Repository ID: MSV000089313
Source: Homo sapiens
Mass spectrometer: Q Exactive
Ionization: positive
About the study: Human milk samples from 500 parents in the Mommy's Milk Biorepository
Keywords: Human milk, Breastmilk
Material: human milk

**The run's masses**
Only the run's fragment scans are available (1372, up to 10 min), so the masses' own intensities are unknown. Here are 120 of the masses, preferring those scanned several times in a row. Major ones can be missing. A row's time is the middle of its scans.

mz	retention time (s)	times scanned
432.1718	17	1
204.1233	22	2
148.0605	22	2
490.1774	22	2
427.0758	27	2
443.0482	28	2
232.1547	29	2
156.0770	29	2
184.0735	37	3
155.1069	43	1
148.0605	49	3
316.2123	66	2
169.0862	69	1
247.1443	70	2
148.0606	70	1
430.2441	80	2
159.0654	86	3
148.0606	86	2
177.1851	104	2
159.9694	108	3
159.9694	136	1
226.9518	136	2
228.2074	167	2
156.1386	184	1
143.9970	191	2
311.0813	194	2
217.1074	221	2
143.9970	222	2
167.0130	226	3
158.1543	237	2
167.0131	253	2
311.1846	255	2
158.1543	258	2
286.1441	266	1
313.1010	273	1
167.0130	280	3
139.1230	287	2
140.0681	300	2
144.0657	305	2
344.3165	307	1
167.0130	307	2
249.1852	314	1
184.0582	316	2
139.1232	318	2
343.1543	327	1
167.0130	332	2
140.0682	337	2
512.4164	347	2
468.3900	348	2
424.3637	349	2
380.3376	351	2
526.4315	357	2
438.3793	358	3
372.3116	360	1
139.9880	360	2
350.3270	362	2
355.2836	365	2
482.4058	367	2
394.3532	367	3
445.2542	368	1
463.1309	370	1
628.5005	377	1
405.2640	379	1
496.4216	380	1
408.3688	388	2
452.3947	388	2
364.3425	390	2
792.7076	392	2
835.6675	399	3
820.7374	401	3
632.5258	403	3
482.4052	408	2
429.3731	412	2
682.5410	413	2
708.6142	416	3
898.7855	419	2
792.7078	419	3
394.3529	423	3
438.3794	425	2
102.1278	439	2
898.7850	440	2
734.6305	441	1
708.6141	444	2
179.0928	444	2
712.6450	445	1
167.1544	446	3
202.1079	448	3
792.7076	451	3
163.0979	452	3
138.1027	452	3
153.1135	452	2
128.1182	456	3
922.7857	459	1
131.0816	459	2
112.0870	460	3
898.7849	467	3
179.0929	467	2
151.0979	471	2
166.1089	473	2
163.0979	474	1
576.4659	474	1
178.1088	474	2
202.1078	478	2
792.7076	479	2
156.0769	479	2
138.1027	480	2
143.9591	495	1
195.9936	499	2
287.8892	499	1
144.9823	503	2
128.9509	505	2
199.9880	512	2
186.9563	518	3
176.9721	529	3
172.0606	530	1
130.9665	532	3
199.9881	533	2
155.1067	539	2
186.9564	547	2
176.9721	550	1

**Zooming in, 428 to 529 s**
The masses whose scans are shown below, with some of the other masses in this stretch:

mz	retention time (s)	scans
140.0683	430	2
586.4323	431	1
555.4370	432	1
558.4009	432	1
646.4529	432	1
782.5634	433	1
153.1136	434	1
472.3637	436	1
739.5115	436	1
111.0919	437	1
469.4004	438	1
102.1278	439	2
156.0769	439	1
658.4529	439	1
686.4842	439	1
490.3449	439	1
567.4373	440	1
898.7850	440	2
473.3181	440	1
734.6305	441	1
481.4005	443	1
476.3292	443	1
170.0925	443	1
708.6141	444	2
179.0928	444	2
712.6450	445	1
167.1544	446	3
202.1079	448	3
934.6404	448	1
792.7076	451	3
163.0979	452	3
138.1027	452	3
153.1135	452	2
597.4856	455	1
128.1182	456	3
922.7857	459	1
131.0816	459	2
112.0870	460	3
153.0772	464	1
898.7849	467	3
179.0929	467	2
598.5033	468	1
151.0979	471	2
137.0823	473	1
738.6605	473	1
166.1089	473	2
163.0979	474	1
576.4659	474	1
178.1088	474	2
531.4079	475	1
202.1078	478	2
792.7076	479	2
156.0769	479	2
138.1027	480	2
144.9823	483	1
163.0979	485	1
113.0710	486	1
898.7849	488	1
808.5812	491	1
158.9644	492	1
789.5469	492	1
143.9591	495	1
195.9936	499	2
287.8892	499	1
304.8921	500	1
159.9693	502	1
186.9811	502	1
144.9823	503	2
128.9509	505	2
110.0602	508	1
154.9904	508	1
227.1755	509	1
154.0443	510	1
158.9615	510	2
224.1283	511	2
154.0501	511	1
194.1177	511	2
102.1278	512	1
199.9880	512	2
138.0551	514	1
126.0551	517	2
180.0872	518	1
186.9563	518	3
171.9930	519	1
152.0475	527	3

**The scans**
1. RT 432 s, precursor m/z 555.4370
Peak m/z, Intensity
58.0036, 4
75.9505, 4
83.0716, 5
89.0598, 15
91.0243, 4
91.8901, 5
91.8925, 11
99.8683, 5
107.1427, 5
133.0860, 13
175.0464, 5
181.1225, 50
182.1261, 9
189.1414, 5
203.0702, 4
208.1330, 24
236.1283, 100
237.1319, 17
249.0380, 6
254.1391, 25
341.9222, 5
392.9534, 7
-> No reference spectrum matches. Formula: undetermined. Small ions: 133.0860 C6H13O3+, 89.0598 C4H9O2+. Commonly read as 89.0598 (polyethylene glycol unit), though other structures fit.

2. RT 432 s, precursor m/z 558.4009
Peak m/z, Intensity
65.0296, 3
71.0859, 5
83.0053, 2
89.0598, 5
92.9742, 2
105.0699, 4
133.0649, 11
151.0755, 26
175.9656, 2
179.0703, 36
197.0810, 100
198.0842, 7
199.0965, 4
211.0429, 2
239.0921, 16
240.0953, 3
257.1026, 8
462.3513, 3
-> Likely formula C30H52O8 ([M+NH4]+, ion C30H56NO8+).
Peaks: 71.0859 C5H11+ | 105.0699 C8H9+ | 133.0649 C9H9O+ | 151.0755 C9H11O2+ | 179.0703 C10H11O3+ | 197.0810 C10H13O4+ | 199.0965 C10H15O4+ | 239.0921 C12H15O5+ | 257.1026 C12H17O6+

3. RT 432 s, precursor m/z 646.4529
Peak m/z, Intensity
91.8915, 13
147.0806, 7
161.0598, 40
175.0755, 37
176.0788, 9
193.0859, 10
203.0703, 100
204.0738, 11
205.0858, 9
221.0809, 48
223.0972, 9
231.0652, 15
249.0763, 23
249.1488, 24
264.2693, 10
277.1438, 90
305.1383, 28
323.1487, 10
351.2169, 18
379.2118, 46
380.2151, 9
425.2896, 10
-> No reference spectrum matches. Formula: undetermined.

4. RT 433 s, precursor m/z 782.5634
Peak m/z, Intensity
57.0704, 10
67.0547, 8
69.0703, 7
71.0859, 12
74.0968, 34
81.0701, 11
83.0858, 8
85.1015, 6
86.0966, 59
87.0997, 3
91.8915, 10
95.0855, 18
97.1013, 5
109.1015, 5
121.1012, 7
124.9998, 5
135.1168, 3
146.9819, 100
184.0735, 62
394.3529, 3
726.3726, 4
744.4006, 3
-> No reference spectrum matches. Formula: undetermined. Small ions: 121.1012 C9H13+, 109.1015 C8H13+, 97.1013 C7H13+, 95.0855 C7H11+, 86.0966 C5H12N+, 85.1015 C6H13+, 83.0858 C6H11+, 81.0701 C6H9+, 74.0968 C4H12N+, 71.0859 C5H11+, 69.0703 C5H9+, 67.0547 C5H7+, 57.0704 C4H9+.

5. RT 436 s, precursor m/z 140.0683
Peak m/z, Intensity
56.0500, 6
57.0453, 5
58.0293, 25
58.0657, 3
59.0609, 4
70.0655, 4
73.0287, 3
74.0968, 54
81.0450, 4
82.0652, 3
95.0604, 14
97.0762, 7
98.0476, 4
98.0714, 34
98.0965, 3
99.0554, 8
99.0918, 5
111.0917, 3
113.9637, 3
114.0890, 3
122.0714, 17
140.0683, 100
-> Composition C5H11NNaO2+; not identified further. This ion alone may not settle the call.

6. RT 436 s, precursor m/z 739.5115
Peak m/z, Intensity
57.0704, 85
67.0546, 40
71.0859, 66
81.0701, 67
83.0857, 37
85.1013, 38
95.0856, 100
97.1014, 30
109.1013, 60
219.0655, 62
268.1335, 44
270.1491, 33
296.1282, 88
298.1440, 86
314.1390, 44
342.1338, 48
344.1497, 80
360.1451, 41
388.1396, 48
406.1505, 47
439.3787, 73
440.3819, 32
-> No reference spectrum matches. Ranked ion formulas (unconfirmed): C40H71N2O10+, score 0.49. Small ions: 109.1013 C8H13+, 97.1014 C7H13+, 95.0856 C7H11+, 85.1013 C6H13+, 83.0857 C6H11+, 81.0701 C6H9+, 71.0859 C5H11+, 67.0546 C5H7+, 57.0704 C4H9+.

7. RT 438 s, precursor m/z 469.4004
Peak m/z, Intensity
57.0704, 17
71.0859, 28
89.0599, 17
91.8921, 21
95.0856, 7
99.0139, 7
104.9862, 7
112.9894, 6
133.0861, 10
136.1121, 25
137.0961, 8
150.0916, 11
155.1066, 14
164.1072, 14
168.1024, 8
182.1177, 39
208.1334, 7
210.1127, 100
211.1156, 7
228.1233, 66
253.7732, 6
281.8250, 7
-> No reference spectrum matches. Formula: undetermined. Small ions: 168.1024 C9H14NO2+, 164.1072 C10H14NO+, 155.1066 C9H15O2+, 150.0916 C9H12NO+, 137.0961 C9H13O+, 136.1121 C9H14N+, 133.0861 C6H13O3+, 95.0856 C7H11+, 89.0599 C4H9O2+, 71.0859 C5H11+, 57.0704 C4H9+. Commonly read as 89.0599 (polyethylene glycol unit), though other structures fit.

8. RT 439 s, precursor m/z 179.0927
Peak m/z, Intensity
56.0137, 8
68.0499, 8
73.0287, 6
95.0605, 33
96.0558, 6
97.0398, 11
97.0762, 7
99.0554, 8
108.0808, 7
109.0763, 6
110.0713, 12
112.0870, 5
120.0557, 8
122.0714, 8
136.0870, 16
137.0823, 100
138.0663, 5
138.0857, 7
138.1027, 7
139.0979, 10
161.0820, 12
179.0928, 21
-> Likely formula C8H10N4O ([M+H]+, ion C8H11N4O+).
Peaks: 56.0137 C2H2NO+ | 68.0499 C4H6N+ | 95.0605 C5H7N2+ | 96.0558 C4H6N3+ | 97.0398 C4H5N2O+ | 97.0762 C5H9N2+ | 99.0554 C4H7N2O+ | 108.0808 C7H10N+ | 109.0763 C6H9N2+ | 110.0713 C5H8N3+ | 112.0870 C5H10N3+ | 120.0557 C6H6N3+ | 122.0714 C6H8N3+ | 136.0870 C7H10N3+ | 137.0823 C6H9N4+ | 138.0663 C6H8N3O+ | 161.0820 C8H9N4+ | 179.0928 precursor
Structure candidates for C8H10N4O [M+H]+, most likely first: N-[(Z)-1-pyrazin-2-ylethylideneamino]acetamide, CC(=O)NN=C(C)c1cnccn1 10% | none of these 90%

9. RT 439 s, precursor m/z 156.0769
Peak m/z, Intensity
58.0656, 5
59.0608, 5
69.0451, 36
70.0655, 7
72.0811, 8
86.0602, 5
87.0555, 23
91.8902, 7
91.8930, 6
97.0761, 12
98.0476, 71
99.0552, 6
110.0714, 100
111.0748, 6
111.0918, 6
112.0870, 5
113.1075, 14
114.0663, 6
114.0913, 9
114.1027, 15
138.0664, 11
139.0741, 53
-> [M+H]+ of C6H9N3O2, probably histidine, NC(Cc1c[nH]cn1)C(=O)O.
Peaks: 58.0656 C3H8N+ | 59.0608 C2H7N2+ | 69.0451 C3H5N2+ | 70.0655 C4H8N+ | 72.0811 C4H10N+ | 86.0602 C4H8NO+ | 87.0555 C3H7N2O+ | 97.0761 C5H9N2+ | 99.0552 C4H7N2O+ | 110.0714 C5H8N3+ histidine immonium | 112.0870 C5H10N3+ | 114.0663 C4H8N3O+ | 138.0664 C6H8N3O+ | 139.0741 C6H9N3O+•
Structure candidates for C6H9N3O2 [M+H]+, most likely first: histidine, NC(Cc1c[nH]cn1)C(=O)O 76% | none of these 24%

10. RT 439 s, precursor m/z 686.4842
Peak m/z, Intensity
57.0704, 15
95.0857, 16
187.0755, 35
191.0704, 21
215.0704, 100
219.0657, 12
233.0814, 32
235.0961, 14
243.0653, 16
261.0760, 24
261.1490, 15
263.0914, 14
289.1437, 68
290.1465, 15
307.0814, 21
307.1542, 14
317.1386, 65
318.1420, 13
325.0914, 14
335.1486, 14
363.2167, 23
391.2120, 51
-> Ion formula probably C37H68NO10+. A better scan would help confirm this.
Peaks: 57.0704 C4H9+ | 95.0857 C7H11+ | 187.0755 C12H11O2+ | 191.0704 C11H11O3+ | 215.0704 C13H11O3+ | 219.0657 C12H11O4+ | 233.0814 C13H13O4+ | 235.0961 C13H15O4+ | 243.0653 C14H11O4+ | 261.0760 C14H13O5+ | 261.1490 C16H21O3+ | 263.0914 C14H15O5+ | 289.1437 C17H21O4+ | 307.0814 C15H15O7+ | 307.1542 C17H23O5+ | 317.1386 C18H21O5+ | 325.0914 C15H17O8+ | 335.1486 C18H23O6+ | 363.2167 C21H31O5+

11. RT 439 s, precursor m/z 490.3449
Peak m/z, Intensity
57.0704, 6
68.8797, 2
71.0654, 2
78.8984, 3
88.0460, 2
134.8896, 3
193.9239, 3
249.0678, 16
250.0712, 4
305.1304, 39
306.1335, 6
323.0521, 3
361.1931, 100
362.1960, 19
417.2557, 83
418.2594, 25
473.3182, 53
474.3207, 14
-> Ion formula probably C29H49NO3P+. Class: Benzene and substituted derivatives. A better scan would help confirm this.
Peaks: 57.0704 C4H9+ | 249.0678 C13H14O3P+ | 305.1304 C17H22O3P+ | 361.1931 C21H30O3P+ | 417.2557 C25H38O3P+ | 473.3182 C29H46O3P+
Structure candidates for C29H45O3P [M+NH4]+, most likely first: bis(2,4-ditert-butylphenyl) methyl phosphite, COP(Oc1ccc(C(C)(C)C)cc1C(C)(C)C)Oc1ccc(C(C)(C)C)cc1C(C)(C)C 29% | CC(C)(C)c1ccc(OP(C)(=O)Oc2ccc(C(C)(C)C)cc2C(C)(C)C)c(C(C)(C)C)c1 8% | none of these 63%

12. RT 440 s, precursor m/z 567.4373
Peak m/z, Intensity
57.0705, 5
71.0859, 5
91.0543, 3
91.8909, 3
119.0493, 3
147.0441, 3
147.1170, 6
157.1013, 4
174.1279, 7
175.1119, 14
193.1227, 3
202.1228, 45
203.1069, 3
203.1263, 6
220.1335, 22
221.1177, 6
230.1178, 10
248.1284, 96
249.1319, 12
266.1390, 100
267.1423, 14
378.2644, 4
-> Ion formula probably C32H59N2O6+.
Peaks: 57.0705 C4H9+ | 71.0859 C5H11+ | 147.1170 C11H15+ | 174.1279 C12H16N+ | 175.1119 C12H15O+ | 202.1228 C13H16NO+ | 220.1335 C13H18NO2+ | 221.1177 C13H17O3+ | 230.1178 C14H16NO2+ | 248.1284 C14H18NO3+ | 266.1390 C14H20NO4+

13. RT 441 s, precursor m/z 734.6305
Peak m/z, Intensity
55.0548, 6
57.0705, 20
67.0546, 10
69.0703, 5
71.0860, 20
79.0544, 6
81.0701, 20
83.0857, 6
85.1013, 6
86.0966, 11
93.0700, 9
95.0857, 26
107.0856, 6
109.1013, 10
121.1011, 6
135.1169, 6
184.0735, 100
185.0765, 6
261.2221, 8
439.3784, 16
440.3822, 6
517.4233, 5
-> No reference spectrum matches. Formula: undetermined. Small ions: 135.1169 C10H15+, 121.1011 C9H13+, 109.1013 C8H13+, 107.0856 C8H11+, 95.0857 C7H11+, 93.0700 C7H9+, 86.0966 C5H12N+, 85.1013 C6H13+, 83.0857 C6H11+, 81.0701 C6H9+, 79.0544 C6H7+, 71.0860 C5H11+, 69.0703 C5H9+, 67.0546 C5H7+, 57.0705 C4H9+, 55.0548 C4H7+.

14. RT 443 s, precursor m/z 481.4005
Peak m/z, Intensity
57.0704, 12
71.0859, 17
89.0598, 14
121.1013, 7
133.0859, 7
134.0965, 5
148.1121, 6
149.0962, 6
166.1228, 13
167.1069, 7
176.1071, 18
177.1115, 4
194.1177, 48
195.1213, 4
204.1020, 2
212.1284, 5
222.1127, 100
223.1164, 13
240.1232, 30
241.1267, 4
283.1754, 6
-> Likely formula C28H49NO4 ([M+NH4]+, ion C28H53N2O4+).
Peaks: 57.0704 C4H9+ | 71.0859 C5H11+ | 121.1013 C9H13+ | 134.0965 C9H12N+ | 148.1121 C10H14N+ | 149.0962 C10H13O+ | 166.1228 C10H16NO+ | 167.1069 C10H15O2+ | 176.1071 C11H14NO+ | 194.1177 C11H16NO2+ | 212.1284 C11H18NO3+ | 222.1127 C12H16NO3+ | 240.1232 C12H18NO4+

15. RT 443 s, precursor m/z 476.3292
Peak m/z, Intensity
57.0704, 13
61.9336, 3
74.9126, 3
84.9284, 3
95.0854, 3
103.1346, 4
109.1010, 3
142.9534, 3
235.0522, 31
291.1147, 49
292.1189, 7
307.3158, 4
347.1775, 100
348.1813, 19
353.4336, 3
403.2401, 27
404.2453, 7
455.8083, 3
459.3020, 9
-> [M+NH4]+ of C28H43O3P; best candidate, uncertain: bis(2,4-ditert-butylphenyl) hydrogen phosphite, CC(C)(C)c1ccc(OP(O)Oc2ccc(C(C)(C)C)cc2C(C)(C)C)c(C(C)(C)C)c1. Class: Benzene and substituted derivatives.
Peaks: 57.0704 C4H9+ | 235.0522 C12H12O3P+ | 291.1147 C16H20O3P+ | 347.1775 C20H28O3P+ | 403.2401 C24H36O3P+ | 459.3020 C28H44O3P+
Structure candidates for C28H43O3P [M+NH4]+, most likely first: bis(2,4-ditert-butylphenyl) hydrogen phosphite, CC(C)(C)c1ccc(OP(O)Oc2ccc(C(C)(C)C)cc2C(C)(C)C)c(C(C)(C)C)c1 58% | none of these 42%

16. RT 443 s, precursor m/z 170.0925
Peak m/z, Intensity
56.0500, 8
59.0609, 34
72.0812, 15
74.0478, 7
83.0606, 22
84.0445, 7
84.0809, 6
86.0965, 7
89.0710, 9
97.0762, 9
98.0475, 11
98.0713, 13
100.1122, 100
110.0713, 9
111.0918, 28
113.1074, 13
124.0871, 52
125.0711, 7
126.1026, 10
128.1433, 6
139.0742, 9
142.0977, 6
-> Likely formula C7H11N3O2 ([M+H]+, ion C7H12N3O2+).
Peaks: 56.0500 C3H6N+ | 59.0609 C2H7N2+ | 72.0812 C4H10N+ | 83.0606 C4H7N2+ | 84.0445 C4H6NO+ | 84.0809 C5H10N+ | 86.0965 C5H12N+ | 89.0710 C3H9N2O+ | 97.0762 C5H9N2+ | 98.0713 C4H8N3+ | 110.0713 C5H8N3+ | 111.0918 C6H11N2+ | 124.0871 C6H10N3+ | 125.0711 C6H9N2O+ | 126.1026 C6H12N3+ | 142.0977 C6H12N3O+
Structure candidates, most likely first: 1-Methyl-L-histidine, Cn1cnc(CC(N)C(=O)O)c1 as [M+H]+ 6% | 3-methylhistidine, C[n+]1c[nH]cc1CC(N)C(=O)O as [M+H]+ 6% | 2-(1H-imidazol-5-ylmethylamino)propanoic acid, CC(NCc1cnc[nH]1)C(=O)O as [M+H]+ 4% | none of these 84%

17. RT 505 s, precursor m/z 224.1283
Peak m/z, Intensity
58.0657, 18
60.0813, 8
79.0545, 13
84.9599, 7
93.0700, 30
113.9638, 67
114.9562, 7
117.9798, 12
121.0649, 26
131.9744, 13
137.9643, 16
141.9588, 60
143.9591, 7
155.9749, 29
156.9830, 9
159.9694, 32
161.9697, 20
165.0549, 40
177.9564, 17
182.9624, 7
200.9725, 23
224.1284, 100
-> Composition C12H18NO3+; not identified further. A better scan would help confirm this. Some main peaks are unassigned, so the spectrum may be mixed.

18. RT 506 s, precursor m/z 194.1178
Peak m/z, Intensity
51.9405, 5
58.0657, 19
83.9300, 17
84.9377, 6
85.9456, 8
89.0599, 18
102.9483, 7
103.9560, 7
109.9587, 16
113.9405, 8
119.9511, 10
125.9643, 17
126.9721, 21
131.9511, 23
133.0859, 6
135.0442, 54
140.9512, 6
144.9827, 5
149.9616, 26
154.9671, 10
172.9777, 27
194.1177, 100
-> Composition C11H16NO2+; not identified further. A better scan would help confirm this.

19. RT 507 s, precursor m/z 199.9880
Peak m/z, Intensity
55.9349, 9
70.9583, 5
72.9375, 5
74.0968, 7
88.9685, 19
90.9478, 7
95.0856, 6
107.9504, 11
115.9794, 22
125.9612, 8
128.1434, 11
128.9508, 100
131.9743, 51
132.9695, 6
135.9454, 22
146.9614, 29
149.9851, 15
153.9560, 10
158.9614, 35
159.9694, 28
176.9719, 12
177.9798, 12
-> Reads as inorganic or metal-containing ion.

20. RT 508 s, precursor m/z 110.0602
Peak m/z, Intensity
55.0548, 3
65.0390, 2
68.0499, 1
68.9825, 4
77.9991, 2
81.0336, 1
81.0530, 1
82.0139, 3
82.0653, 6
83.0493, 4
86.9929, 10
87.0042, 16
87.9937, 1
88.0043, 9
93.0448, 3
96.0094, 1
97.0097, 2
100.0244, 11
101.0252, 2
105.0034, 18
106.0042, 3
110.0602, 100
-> Composition C6H8NO+; not identified further. Possibly formed in the source.

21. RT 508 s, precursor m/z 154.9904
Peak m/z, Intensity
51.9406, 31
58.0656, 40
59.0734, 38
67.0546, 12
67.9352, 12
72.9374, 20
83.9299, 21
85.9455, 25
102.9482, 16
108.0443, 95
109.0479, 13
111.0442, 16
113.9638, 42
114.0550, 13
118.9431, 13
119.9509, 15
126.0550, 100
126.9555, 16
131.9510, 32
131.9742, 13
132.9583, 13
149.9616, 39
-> Reads as inorganic or metal-containing ion.

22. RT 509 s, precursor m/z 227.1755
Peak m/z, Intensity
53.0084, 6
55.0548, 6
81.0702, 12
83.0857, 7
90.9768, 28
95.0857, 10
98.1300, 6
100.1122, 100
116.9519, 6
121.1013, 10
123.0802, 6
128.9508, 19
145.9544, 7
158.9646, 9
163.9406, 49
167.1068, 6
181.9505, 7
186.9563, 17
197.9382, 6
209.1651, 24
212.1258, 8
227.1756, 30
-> Ion formula probably C12H23N2O2+.
Peaks: 55.0548 C4H7+ | 81.0702 C6H9+ | 83.0857 C6H11+ | 95.0857 C7H11+ | 100.1122 C6H14N+ | 121.1013 C9H13+ | 123.0802 C8H11O+ | 167.1068 C10H15O2+ | 209.1651 C12H21N2O+ | 227.1756 precursor
Structure candidates for C12H22N2O2 [M+H]+, most likely first: 1,8-diazacyclotetradecane-2,7-dione, O=C1CCCCC(=O)NCCCCCCN1 42% | none of these 58%

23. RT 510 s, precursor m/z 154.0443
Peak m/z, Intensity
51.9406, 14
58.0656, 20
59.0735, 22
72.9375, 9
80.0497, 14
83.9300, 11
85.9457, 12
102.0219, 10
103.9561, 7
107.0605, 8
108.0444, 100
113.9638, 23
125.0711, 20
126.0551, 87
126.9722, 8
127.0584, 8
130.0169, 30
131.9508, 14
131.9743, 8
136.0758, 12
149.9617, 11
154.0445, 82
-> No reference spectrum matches. Formula: undetermined. Small ions: 107.0605 C6H7N2+, 80.0497 C5H6N+.

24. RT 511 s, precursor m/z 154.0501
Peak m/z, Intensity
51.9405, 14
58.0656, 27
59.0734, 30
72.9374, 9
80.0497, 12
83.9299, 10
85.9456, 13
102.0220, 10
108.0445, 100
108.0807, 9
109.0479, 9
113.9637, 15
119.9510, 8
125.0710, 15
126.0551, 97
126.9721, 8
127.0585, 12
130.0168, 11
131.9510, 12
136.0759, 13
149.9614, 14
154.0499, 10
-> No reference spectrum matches. Formula: undetermined. Mass differences fit CO to 126.0551, CH2O2 to 108.0445, C2H2O3 to 80.0497. Small ions: 126.0551 C6H8NO2+, 108.0445 C6H6NO+, 80.0497 C5H6N+.

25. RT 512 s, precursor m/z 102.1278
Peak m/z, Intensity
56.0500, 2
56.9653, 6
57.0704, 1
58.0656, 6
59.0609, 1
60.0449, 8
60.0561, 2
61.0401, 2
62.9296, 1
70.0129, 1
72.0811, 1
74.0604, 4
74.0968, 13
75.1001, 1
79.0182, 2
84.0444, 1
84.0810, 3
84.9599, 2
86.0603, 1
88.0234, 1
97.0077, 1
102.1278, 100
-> Likely formula C6H15N ([M+H]+, ion C6H16N+).

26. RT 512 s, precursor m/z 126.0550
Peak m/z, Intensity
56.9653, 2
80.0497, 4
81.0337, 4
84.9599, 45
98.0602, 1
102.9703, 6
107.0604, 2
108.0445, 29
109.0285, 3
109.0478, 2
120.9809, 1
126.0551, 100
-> Likely formula C6H7NO2 ([M+H]+, ion C6H8NO2+).

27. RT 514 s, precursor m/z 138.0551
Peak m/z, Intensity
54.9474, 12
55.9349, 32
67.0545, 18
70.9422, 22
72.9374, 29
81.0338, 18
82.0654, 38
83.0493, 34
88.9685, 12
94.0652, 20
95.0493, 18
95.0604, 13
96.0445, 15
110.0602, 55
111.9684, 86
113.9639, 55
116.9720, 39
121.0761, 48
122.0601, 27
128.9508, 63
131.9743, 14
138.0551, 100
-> Ion formula probably C7H8NO2+.

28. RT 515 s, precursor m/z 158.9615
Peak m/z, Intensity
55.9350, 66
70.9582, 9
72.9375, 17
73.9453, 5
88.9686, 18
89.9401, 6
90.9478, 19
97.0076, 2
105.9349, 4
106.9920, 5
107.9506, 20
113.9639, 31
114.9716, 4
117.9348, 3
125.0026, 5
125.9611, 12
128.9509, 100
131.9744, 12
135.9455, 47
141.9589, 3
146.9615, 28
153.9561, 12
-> Reads as salt cluster ion.

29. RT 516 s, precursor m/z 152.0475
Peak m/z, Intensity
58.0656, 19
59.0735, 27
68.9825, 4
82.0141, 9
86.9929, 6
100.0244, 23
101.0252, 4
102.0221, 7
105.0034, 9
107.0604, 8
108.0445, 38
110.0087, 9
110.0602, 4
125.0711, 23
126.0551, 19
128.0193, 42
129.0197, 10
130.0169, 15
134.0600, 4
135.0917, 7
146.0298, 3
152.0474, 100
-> Ion formula probably C6H11KNO+. This ion alone may not settle the call. Some main peaks are unassigned, so the spectrum may be mixed.

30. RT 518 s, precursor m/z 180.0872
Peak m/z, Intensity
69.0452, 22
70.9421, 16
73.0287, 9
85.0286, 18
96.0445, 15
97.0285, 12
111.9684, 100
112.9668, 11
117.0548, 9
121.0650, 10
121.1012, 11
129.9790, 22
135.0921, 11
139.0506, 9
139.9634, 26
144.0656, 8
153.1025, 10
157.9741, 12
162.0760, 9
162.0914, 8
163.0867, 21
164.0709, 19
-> Ion formula probably C6H14NO5+. A better scan would help confirm this. Some main peaks are unassigned, so the spectrum may be mixed.

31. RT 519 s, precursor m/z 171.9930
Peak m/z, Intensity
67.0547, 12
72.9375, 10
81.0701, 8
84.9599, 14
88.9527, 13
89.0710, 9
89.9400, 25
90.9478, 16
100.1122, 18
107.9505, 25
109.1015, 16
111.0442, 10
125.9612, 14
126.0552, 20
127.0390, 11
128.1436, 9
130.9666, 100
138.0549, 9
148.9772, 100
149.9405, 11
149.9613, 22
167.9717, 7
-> Probably not a sample metabolite as such: iron adduct ion, FeC4H8N2O2+. A better scan would help confirm this.

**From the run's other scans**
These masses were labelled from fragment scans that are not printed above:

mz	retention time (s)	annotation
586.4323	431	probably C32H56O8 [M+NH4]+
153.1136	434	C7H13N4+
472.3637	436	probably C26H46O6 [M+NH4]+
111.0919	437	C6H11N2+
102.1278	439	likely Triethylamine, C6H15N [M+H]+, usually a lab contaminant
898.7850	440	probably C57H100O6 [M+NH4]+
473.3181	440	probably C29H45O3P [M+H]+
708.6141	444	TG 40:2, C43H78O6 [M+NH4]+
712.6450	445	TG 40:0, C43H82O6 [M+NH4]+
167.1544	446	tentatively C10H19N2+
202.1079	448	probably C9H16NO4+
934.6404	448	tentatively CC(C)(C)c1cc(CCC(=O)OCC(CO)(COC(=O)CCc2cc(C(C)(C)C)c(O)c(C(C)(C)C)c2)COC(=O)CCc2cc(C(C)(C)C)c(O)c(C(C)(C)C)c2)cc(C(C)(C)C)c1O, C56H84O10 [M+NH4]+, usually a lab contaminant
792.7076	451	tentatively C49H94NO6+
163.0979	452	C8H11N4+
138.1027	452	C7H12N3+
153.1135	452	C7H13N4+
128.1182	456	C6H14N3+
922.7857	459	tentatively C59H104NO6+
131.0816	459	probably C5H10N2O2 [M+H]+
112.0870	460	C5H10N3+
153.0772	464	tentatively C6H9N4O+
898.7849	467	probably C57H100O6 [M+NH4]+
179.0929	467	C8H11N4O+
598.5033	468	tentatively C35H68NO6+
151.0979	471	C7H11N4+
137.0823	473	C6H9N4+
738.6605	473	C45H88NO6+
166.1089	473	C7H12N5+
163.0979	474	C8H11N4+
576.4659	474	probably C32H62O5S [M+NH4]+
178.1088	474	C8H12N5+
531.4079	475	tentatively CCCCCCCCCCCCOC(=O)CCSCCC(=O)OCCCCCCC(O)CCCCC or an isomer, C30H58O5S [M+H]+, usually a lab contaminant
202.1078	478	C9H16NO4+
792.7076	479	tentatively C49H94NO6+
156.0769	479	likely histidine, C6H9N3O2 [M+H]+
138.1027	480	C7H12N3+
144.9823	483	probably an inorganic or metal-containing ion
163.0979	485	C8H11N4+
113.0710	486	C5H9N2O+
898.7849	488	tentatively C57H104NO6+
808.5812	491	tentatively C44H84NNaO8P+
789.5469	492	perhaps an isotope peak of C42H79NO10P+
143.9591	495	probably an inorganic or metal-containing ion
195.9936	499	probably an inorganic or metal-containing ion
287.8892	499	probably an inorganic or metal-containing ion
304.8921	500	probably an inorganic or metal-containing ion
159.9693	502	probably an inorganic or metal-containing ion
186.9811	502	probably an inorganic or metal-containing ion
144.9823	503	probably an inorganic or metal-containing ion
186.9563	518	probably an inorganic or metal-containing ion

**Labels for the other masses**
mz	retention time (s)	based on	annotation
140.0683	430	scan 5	probably C5H11NNaO2+
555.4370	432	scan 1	unassigned
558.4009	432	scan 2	probably C30H52O8 [M+NH4]+
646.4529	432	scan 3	unassigned
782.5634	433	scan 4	unassigned
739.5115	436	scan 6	unassigned
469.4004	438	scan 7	unassigned
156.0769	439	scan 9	likely histidine, C6H9N3O2 [M+H]+
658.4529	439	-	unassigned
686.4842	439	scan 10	tentatively C37H68NO10+
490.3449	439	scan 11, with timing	probably [M+NH4]+ of the molecule that gives 473.3181 (C29H45O3P)
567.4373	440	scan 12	tentatively C32H59N2O6+
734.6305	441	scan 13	unassigned
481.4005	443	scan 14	probably C28H49NO4 [M+NH4]+
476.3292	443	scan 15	tentatively bis(2,4-ditert-butylphenyl) hydrogen phosphite, C28H43O3P [M+NH4]+, usually a lab contaminant
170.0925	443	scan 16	probably C7H11N3O2 [M+H]+
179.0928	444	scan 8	probably C8H10N4O [M+H]+
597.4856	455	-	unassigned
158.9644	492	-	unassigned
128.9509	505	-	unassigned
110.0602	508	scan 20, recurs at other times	probably C6H8NO+ (perhaps background, or a peak's tail)
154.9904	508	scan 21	probably an inorganic or metal-containing ion
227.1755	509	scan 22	tentatively C12H23N2O2+
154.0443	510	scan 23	unassigned
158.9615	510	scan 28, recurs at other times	probably a salt cluster ion (perhaps background, or a peak's tail)
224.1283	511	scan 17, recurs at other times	probably C12H18NO3+ (the spectrum may be mixed) (perhaps background, or a peak's tail)
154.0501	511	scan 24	unassigned
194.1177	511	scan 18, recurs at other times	probably C11H16NO2+ (perhaps background, or a peak's tail)
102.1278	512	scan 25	probably C6H15N [M+H]+
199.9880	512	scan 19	probably an inorganic or metal-containing ion
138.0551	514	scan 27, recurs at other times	tentatively C7H8NO2+ (perhaps background, or a peak's tail)
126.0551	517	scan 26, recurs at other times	probably C6H7NO2 [M+H]+ (perhaps background, or a peak's tail)
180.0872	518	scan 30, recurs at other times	tentatively C6H14NO5+ (the spectrum may be mixed) (perhaps background, or a peak's tail)
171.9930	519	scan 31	probably an iron adduct ion
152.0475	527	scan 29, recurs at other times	tentatively C6H11KNO+ (the spectrum may be mixed) (perhaps background, or a peak's tail)

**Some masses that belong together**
- At 440 s, 2 masses probably come from one molecule, C29H45O3P: 473.3181 [M+H]+ and 490.3449 [M+NH4]+.